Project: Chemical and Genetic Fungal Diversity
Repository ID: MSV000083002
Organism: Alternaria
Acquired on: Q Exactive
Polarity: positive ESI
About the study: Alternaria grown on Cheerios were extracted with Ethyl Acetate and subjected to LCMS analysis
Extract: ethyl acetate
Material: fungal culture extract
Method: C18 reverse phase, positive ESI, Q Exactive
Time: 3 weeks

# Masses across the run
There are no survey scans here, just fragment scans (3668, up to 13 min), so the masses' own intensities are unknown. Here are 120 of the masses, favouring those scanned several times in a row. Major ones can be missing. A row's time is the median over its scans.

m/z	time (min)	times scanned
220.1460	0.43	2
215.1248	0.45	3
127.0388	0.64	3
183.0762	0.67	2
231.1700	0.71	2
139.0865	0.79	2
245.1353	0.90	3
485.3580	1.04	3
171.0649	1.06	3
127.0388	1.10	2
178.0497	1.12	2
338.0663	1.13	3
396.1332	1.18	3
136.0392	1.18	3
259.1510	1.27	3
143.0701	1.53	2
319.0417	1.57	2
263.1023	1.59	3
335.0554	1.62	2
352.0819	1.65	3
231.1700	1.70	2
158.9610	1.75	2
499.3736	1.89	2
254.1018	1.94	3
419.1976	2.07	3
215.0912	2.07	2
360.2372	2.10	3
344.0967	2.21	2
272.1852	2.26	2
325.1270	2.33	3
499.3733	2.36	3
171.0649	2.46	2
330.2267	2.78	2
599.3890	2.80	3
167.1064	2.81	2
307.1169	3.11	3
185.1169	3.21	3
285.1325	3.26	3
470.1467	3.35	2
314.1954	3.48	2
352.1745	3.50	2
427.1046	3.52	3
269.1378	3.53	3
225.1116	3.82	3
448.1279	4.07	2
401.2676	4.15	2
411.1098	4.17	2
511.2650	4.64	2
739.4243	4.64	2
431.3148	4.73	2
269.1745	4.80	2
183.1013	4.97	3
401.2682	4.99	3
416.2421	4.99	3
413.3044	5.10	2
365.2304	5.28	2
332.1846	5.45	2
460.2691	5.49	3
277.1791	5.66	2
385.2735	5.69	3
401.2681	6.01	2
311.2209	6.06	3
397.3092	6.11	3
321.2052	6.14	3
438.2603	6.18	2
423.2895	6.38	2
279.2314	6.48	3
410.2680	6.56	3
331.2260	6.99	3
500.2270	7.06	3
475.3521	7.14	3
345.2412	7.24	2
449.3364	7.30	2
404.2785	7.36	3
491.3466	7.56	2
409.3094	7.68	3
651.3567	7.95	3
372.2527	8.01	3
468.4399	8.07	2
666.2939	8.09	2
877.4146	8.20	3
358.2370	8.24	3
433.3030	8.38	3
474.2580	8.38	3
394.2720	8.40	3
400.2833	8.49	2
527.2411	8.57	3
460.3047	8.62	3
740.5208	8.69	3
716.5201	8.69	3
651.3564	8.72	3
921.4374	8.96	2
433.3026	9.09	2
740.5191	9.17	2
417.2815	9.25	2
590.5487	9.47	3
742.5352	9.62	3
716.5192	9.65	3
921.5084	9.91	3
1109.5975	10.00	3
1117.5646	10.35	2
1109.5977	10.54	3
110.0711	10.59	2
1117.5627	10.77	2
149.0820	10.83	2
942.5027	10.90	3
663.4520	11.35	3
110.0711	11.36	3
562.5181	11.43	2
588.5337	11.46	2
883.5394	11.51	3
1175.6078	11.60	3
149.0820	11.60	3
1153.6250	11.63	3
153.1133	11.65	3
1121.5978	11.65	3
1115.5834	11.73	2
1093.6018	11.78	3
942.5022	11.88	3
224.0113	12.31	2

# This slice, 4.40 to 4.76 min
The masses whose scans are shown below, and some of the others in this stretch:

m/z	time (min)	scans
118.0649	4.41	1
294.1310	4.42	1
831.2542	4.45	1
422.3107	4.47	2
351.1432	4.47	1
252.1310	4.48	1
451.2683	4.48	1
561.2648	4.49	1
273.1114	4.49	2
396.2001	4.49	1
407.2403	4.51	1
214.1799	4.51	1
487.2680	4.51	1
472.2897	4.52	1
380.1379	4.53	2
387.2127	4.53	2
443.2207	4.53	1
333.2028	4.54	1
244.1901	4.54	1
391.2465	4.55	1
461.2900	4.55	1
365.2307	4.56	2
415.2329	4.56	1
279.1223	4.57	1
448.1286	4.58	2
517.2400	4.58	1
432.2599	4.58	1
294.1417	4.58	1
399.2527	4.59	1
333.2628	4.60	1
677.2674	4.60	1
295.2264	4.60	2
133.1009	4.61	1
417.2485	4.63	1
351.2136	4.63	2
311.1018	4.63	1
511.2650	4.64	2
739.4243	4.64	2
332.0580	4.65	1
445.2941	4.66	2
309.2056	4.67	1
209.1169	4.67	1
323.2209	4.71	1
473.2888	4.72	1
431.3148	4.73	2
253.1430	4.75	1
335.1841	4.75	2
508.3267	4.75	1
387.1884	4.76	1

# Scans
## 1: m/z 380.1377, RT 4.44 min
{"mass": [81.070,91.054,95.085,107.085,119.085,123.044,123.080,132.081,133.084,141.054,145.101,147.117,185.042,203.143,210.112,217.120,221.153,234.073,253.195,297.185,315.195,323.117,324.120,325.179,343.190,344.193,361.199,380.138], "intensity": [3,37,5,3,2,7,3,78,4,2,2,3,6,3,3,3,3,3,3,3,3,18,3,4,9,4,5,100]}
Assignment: [M+H]+ of C24H17N3O2; best candidate, uncertain: Benzomalvin B, CN1C(=O)c2ccccc2-n2c(nc3ccccc3c2=O)C1=Cc1ccccc1. Estimated probability 0.67.
Possible structures for C24H17N3O2 [M+H]+ (probability): Benzomalvin B, CN1C(=O)c2ccccc2-n2c(nc3ccccc3c2=O)C1=Cc1ccccc1, p=67% | not listed, p=33%
Peaks: 380.138 = precursor | 323.117 = C22H15N2O+ loss of C2H3NO | 132.081 = C9H10N+ | 123.044 = C7H7O2+ | 91.054 = C7H7+ | 81.070 = C6H9+

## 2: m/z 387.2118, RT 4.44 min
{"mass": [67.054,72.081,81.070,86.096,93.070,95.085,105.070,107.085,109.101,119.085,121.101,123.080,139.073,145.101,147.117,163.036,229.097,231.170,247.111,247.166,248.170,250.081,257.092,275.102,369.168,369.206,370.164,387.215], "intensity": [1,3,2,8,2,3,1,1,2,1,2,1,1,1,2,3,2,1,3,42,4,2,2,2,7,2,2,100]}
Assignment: By mass alone: 95.085 C7H11+, 86.096 C5H12N+, 81.070 C6H9+, 72.081 C4H10N+. Possible markers: 86.096 (leucine or isoleucine immonium). Formula: undetermined. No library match.

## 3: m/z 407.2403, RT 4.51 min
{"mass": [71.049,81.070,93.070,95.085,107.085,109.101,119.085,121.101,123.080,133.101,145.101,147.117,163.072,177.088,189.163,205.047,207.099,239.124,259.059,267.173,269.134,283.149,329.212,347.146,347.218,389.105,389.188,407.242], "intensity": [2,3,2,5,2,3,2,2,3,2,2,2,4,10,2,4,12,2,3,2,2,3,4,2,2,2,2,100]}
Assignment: Ion formula probably C23H35O6+. This scan alone may not settle the call.

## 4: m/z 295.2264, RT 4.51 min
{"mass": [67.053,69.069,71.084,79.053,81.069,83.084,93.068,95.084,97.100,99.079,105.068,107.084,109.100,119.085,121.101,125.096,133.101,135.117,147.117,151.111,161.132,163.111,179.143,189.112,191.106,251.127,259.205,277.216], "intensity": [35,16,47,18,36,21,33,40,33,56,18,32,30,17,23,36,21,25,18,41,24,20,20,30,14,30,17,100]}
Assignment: Composition C18H31O3+; not identified further. This scan alone may not settle the call.

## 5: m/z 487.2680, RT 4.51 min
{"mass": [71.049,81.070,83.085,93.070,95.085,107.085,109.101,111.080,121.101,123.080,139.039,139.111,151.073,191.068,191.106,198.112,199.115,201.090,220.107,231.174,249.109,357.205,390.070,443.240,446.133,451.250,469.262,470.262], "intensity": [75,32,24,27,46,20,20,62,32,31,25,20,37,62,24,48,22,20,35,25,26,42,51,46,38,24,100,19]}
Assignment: Composition C28H39O7+; not identified further. Estimated probability 0.99.
Peaks: 357.205 = C22H29O4+ | 231.174 = C16H23O+ | 201.090 = C13H13O2+ | 191.106 = C12H15O2+ | 139.111 = C9H15O+ | 139.039 = C7H7O3+ | 123.080 = C8H11O+ | 121.101 = C9H13+ | 111.080 = C7H11O+ | 109.101 = C8H13+ | 107.085 = C8H11+ | 95.085 = C7H11+ | 93.070 = C7H9+ | 83.085 = C6H11+ | 81.070 = C6H9+ | 71.049 = C4H7O+

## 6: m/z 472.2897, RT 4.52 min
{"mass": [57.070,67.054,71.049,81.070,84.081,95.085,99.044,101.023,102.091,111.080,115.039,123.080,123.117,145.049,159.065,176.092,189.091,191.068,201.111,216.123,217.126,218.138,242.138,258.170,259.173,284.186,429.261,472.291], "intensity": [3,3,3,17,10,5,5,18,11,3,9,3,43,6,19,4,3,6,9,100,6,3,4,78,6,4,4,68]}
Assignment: Ion formula probably C24H42NO8+. This scan alone may not settle the call. Estimated probability 0.78.
Peaks: 472.291 = precursor | 258.170 = C13H24NO4+ | 216.123 = C10H18NO4+ | 201.111 = C10H17O4+ | 176.092 = C7H14NO4+ | 159.065 = C7H11O4+ | 145.049 = C6H9O4+ | 123.117 = C9H15+ | 115.039 = C5H7O3+ | 102.091 = C5H12NO+ | 101.023 = C4H5O3+ | 99.044 = C5H7O2+ | 95.085 = C7H11+ | 84.081 = C5H10N+ | 81.070 = C6H9+

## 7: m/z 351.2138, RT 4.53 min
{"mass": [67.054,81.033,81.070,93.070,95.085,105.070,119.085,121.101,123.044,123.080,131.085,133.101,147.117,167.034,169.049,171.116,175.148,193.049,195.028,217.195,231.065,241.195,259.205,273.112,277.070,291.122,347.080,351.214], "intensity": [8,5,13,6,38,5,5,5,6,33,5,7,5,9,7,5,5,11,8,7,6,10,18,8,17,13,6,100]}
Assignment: C18H32NaO5+; most likely C18H32O5 as [M+Na]+. No structure assigned. This scan alone may not settle the call. Estimated probability 0.76.
Peaks: 351.214 = precursor | 259.205 = C18H27O+ | 217.195 = C16H25+ | 175.148 = C13H19+ | 171.116 = C13H15+ | 169.049 = C8H9O4+ | 147.117 = C11H15+ | 133.101 = C10H13+ | 131.085 = C10H11+ | 123.080 = C8H11O+ | 123.044 = C7H7O2+ | 121.101 = C9H13+ | 119.085 = C9H11+ | 105.070 = C8H9+ | 95.085 = C7H11+ | 93.070 = C7H9+ | 81.070 = C6H9+ | 81.033 = C5H5O+ | 67.054 = C5H7+

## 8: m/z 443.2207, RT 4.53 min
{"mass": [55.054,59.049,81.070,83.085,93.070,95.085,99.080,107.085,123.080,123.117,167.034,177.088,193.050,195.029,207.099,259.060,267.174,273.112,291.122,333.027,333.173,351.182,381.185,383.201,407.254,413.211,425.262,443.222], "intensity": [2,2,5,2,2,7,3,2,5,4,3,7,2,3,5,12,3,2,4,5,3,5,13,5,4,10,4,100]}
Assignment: [M+Na]+ of C16H32N6O7; a weak lead is COCOCN(COC)c1nc(N(COC)COC)nc(N(COC)COC)n1 or something close to it. Estimated probability 0.50. Class: Organonitrogen compounds. This scan alone may not settle the call.
Possible structures for C16H32N6O7 [M+Na]+ (probability): COCOCN(COC)c1nc(N(COC)COC)nc(N(COC)COC)n1, p=22% | COCN(COC)c1nc(N(COC)COC)nc(N(COC)COCCO)n1 (in silico), p=10% | not listed, p=68%
Peaks: 443.222 = precursor | 413.211 = C15H30N6NaO6+ loss of CH2O | 383.201 = C14H28N6NaO5+ loss of C2H4O2 | 381.185 = C14H26N6NaO5+ loss of C2H6O2 | 333.173 = C11H26N4NaO6+ | 195.029 = C9H7O5+ | 193.050 = C10H9O4+ | 123.117 = C9H15+ | 123.080 = C8H11O+ | 107.085 = C8H11+ | 99.080 = C6H11O+ | 95.085 = C7H11+ | 93.070 = C7H9+ | 83.085 = C6H11+ | 81.070 = C6H9+ | 59.049 = C3H7O+ | 55.054 = C4H7+

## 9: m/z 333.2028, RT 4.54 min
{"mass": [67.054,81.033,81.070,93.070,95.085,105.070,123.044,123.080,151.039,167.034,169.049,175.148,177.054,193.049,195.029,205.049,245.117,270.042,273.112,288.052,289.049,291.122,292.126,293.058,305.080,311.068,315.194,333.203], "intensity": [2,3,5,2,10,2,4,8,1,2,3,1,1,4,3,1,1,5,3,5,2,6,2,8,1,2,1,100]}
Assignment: Ion formula probably C18H30NaO4+.

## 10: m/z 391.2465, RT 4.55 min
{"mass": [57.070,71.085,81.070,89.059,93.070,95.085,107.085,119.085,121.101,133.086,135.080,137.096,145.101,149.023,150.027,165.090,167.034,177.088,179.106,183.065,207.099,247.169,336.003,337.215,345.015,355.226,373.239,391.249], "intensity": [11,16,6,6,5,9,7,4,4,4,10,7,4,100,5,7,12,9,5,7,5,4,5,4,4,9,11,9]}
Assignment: C23H35O5+; most likely C23H34O5 as [M+H]+. No structure assigned. Estimated probability 0.84.
Peaks: 391.249 = precursor | 355.226 = C23H31O3+ loss of 2 H2O | 337.215 = C23H29O2+ loss of 3 H2O | 247.169 = C16H23O2+ | 183.065 = C9H11O4+ | 179.106 = C11H15O2+ | 167.034 = C8H7O4+ | 165.090 = C10H13O2+ | 149.023 = C8H5O3+ | 145.101 = C11H13+ | 137.096 = C9H13O+ | 135.080 = C9H11O+ | 121.101 = C9H13+ | 119.085 = C9H11+ | 107.085 = C8H11+ | 95.085 = C7H11+ | 93.070 = C7H9+ | 81.070 = C6H9+ | 71.085 = C5H11+ | 57.070 = C4H9+

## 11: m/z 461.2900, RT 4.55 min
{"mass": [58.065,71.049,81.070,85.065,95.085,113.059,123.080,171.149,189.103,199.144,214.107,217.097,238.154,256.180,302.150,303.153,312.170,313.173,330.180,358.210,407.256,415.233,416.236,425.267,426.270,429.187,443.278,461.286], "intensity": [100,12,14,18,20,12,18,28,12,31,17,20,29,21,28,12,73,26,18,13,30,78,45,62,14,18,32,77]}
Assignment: C27H41O6+; most likely C27H40O6 as [M+H]+. No structure assigned.

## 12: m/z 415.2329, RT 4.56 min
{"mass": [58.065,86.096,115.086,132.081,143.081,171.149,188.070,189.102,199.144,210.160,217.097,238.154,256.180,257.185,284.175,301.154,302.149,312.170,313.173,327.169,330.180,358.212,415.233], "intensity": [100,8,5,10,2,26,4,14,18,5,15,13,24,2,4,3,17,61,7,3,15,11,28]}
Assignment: Level 2: Tentoxin | C22H30N4O4 | [M+H]+ | CC(C)CC1NC(=O)C(C)N(C)C(=O)CNC(=O)C(=Cc2ccccc2)N(C)C1=O Regioisomers cannot be ruled out by MS2.
Peaks: 415.233 = precursor | 358.212 = C20H28N3O3+ loss of C2H3NO | 330.180 = C18H24N3O3+ loss of C4H7NO | 327.169 = C19H23N2O3+ loss of C3H8N2O | 312.170 = C18H22N3O2+ | 302.149 = C16H20N3O3+ | 301.154 = C17H21N2O3+ | 284.175 = C17H22N3O+ | 256.180 = C16H22N3+ | 238.154 = C12H20N3O2+ | 217.097 = C12H13N2O2+ | 210.160 = C11H20N3O+ | 199.144 = C10H19N2O2+ | 189.102 = C11H13N2O+ | 188.070 = C11H10NO2+ | 171.149 = C9H19N2O+ | 143.081 = C6H11N2O2+ | 132.081 = C9H10N+ | 115.086 = C5H11N2O+ | 86.096 = C5H12N+ | 58.065 = C3H8N+

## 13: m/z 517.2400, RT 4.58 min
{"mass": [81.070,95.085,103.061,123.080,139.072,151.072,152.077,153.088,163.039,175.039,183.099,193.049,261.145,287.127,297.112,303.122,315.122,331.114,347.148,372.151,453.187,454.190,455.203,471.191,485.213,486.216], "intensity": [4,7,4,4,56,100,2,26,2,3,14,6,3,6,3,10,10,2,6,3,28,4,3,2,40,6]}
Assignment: Mass differences fit CH4O to 485.213. By mass alone: 95.085 C7H11+. Candidate ion formulas, none certain: C26H38NaO9+ 0.33. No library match.

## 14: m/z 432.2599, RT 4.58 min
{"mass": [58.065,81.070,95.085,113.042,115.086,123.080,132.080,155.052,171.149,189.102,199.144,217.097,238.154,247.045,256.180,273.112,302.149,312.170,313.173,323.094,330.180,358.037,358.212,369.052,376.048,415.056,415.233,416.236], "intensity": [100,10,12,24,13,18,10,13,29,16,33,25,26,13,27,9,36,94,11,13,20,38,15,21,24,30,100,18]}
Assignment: Comes out with scan 12, and the two masses fit one molecule, C22H30N4O4, as [M+H]+ there and [M+NH4]+ here. [M+NH4]+ of C22H30N4O4; a weak lead is Tentoxin, CC(C)CC1NC(=O)C(C)N(C)C(=O)CNC(=O)C(=Cc2ccccc2)N(C)C1=O or something close to it. Estimated probability 0.65. Class: Carboxylic acids and derivatives.
Peaks: 415.233 = C22H31N4O4+ loss of NH3 | 358.212 = C20H28N3O3+ loss of C2H6N2O | 330.180 = C18H24N3O3+ | 312.170 = C18H22N3O2+ | 302.149 = C16H20N3O3+ | 273.112 = C16H17O4+ | 256.180 = C16H22N3+ | 247.045 = C10H7N4O4+ | 238.154 = C12H20N3O2+ | 217.097 = C12H13N2O2+ | 199.144 = C10H19N2O2+ | 189.102 = C11H13N2O+ | 171.149 = C9H19N2O+ | 132.080 = C9H10N+ | 123.080 = C8H11O+ | 115.086 = C5H11N2O+ | 95.085 = C7H11+ | 81.070 = C6H9+ | 58.065 = C3H8N+

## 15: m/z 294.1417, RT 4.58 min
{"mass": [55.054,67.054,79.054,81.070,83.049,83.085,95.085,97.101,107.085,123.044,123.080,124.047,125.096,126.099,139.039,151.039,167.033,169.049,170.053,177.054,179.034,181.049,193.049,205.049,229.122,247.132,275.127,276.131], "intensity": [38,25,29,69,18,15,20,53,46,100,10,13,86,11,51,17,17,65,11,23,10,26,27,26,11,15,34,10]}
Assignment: By mass alone: 169.049 C8H9O4+, 139.039 C7H7O3+, 125.096 C8H13O+, 123.080 C8H11O+, 123.044 C7H7O2+, 107.085 C8H11+, 97.101 C7H13+, 95.085 C7H11+, 83.085 C6H11+, 83.049 C5H7O+, 81.070 C6H9+, 79.054 C6H7+, 67.054 C5H7+, 55.054 C4H7+. Candidate ion formulas, none certain: C12H21N3NaO4+ 0.21. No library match.

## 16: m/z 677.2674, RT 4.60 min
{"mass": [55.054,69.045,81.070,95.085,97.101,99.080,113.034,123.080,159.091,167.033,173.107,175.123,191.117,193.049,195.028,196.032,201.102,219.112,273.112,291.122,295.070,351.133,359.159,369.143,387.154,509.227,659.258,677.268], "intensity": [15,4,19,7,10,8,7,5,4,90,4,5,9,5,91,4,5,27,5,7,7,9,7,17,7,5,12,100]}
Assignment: Mass differences fit H2O to 659.258. By mass alone: 123.080 C8H11O+, 113.034 C4H5N2O2+, 99.080 C6H11O+, 97.101 C7H13+, 95.085 C7H11+, 81.070 C6H9+, 55.054 C4H7+. Candidate ion formulas, none certain: C36H41N2O11+ 0.09. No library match.

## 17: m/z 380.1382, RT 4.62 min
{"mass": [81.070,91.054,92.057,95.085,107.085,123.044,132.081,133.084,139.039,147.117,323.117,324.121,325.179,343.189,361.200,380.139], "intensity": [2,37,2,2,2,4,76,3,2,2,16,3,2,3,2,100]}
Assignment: [M+H]+ of C24H17N3O2, probably Benzomalvin B, CN1C(=O)c2ccccc2-n2c(nc3ccccc3c2=O)C1=Cc1ccccc1. Estimated probability 0.70.
Possible structures for C24H17N3O2 [M+H]+ (probability): Benzomalvin B, CN1C(=O)c2ccccc2-n2c(nc3ccccc3c2=O)C1=Cc1ccccc1, p=70% | not listed, p=30%
Peaks: 380.139 = precursor | 323.117 = C22H15N2O+ loss of C2H3NO | 132.081 = C9H10N+ | 123.044 = C7H7O2+ | 91.054 = C7H7+ benzyl/tropylium

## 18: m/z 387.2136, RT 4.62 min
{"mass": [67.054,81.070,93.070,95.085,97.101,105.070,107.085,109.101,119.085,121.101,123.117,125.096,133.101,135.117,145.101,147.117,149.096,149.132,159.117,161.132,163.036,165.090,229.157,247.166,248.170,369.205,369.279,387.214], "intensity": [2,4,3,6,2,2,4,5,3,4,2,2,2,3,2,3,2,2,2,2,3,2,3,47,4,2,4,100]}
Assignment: C21H32NaO5+; most likely C21H32O5 as [M+Na]+. No structure assigned. Estimated probability 0.90.
Possible structures for C21H32O5 [M+Na]+ (probability): Talarolutin B, CC1CC(=O)C2=C(O1)OC1(C)CCC3C(C)(C)C(O)CC(O)C3(C)C1C2, p=18% | Tricycloalternarene E, CC(CO)CCCC(C)C1=CCC2(C)OC3=C(CC12O)C(=O)C(O)CC3, p=4% | Tricycloalternarene 6b, CC(CCC(O)C(C)(C)O)C1=CCC2(C)OC3=C(CC12)C(=O)C(O)CC3, p=3% | Tricycloalternarene 6a, CC(CCC(O)C(C)(C)O)C1=CCC2(C)OC3=C(CC12)C(=O)CCC3O, p=3% | not listed, p=72%
Peaks: 387.214 = precursor | 247.166 = C14H24NaO2+ | 165.090 = C10H13O2+ | 163.036 = C7H8NaO3+ | 161.132 = C12H17+ | 147.117 = C11H15+ | 145.101 = C11H13+ | 135.117 = C10H15+ | 133.101 = C10H13+ | 125.096 = C8H13O+ | 123.117 = C9H15+ | 121.101 = C9H13+ | 119.085 = C9H11+ | 109.101 = C8H13+ | 107.085 = C8H11+ | 97.101 = C7H13+ | 95.085 = C7H11+ | 93.070 = C7H9+ | 81.070 = C6H9+ | 67.054 = C5H7+

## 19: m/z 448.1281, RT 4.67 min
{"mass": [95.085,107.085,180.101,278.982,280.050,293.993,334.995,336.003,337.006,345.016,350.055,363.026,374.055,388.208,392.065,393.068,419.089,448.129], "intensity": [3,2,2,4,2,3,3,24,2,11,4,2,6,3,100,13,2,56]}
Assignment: Likely metal adduct ion. Estimated probability 0.50.

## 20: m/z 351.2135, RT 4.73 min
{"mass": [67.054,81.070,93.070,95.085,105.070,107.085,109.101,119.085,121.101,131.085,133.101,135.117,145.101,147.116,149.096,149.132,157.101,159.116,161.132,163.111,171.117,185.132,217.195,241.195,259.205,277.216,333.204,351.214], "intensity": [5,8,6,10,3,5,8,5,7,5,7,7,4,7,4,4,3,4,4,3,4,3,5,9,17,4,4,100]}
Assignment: C18H32NaO5+; most likely C18H32O5 as [M+Na]+. No structure assigned. Estimated probability 0.85.
Peaks: 351.214 = precursor | 277.216 = C18H29O2+ | 259.205 = C18H27O+ | 217.195 = C16H25+ | 185.132 = C14H17+ | 171.117 = C13H15+ | 163.111 = C11H15O+ | 161.132 = C12H17+ | 159.116 = C12H15+ | 157.101 = C12H13+ | 149.132 = C11H17+ | 149.096 = C10H13O+ | 147.116 = C11H15+ | 145.101 = C11H13+ | 135.117 = C10H15+ | 133.101 = C10H13+ | 131.085 = C10H11+ | 121.101 = C9H13+ | 119.085 = C9H11+ | 109.101 = C8H13+ | 107.085 = C8H11+ | 105.070 = C8H9+ | 95.085 = C7H11+ | 93.070 = C7H9+ | 81.070 = C6H9+ | 67.054 = C5H7+

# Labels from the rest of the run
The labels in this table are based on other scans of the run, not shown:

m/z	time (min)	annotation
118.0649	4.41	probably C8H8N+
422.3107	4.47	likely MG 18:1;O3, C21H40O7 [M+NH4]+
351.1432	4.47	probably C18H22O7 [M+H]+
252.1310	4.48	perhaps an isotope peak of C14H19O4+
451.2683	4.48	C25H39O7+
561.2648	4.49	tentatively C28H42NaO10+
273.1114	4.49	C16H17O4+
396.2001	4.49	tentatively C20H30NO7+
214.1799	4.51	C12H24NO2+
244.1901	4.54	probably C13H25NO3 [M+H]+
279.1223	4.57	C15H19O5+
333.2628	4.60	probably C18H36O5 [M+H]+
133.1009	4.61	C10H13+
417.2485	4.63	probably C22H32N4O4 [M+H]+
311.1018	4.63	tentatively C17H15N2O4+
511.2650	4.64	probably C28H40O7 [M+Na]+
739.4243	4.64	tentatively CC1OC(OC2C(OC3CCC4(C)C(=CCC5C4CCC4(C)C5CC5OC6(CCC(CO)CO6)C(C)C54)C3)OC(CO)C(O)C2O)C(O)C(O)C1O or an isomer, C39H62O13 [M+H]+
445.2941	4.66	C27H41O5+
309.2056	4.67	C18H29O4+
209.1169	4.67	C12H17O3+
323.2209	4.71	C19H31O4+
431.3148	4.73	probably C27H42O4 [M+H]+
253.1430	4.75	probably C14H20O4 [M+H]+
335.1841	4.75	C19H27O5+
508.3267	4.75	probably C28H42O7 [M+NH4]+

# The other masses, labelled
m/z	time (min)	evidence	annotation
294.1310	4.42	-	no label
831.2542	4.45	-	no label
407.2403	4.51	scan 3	tentatively C23H35O6+
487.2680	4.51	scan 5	C28H39O7+
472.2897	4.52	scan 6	tentatively C24H42NO8+
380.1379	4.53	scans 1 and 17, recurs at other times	likely Benzomalvin B, C24H17N3O2 [M+H]+ (perhaps background, or a peak's tail)
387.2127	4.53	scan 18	probably C21H32O5 [M+Na]+
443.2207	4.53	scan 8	tentatively COCOCN(COC)c1nc(N(COC)COC)nc(N(COC)COC)n1 or an isomer, C16H32N6O7 [M+Na]+, usually a lab contaminant
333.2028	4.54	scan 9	tentatively C18H30NaO4+
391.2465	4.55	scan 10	probably C23H34O5 [M+H]+
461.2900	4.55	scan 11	probably C27H40O6 [M+H]+
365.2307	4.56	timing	probably [M+H]+ of the molecule that gives 387.2127 (C21H32O5)
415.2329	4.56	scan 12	putatively Tentoxin or an isomer, C22H30N4O4 [M+H]+
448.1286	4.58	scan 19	probably a metal adduct ion
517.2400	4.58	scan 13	no label
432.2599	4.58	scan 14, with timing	probably [M+NH4]+ of the molecule that gives 415.2329 (putatively Tentoxin or an isomer)
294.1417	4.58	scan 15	no label
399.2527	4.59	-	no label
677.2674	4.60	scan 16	no label
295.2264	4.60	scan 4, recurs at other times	probably C18H31O3+ (perhaps background, or a peak's tail)
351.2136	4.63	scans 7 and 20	probably C18H32O5 [M+Na]+
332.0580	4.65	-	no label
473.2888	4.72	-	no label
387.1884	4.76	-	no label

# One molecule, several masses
- At 4.53 min, 2 masses probably come from one molecule, C21H32O5: 387.2127 [M+Na]+ and 365.2307 [M+H]+.
- At 4.56 min, 2 masses probably come from one molecule, putatively Tentoxin or an isomer (C22H30N4O4): 415.2329 [M+H]+ and 432.2599 [M+NH4]+.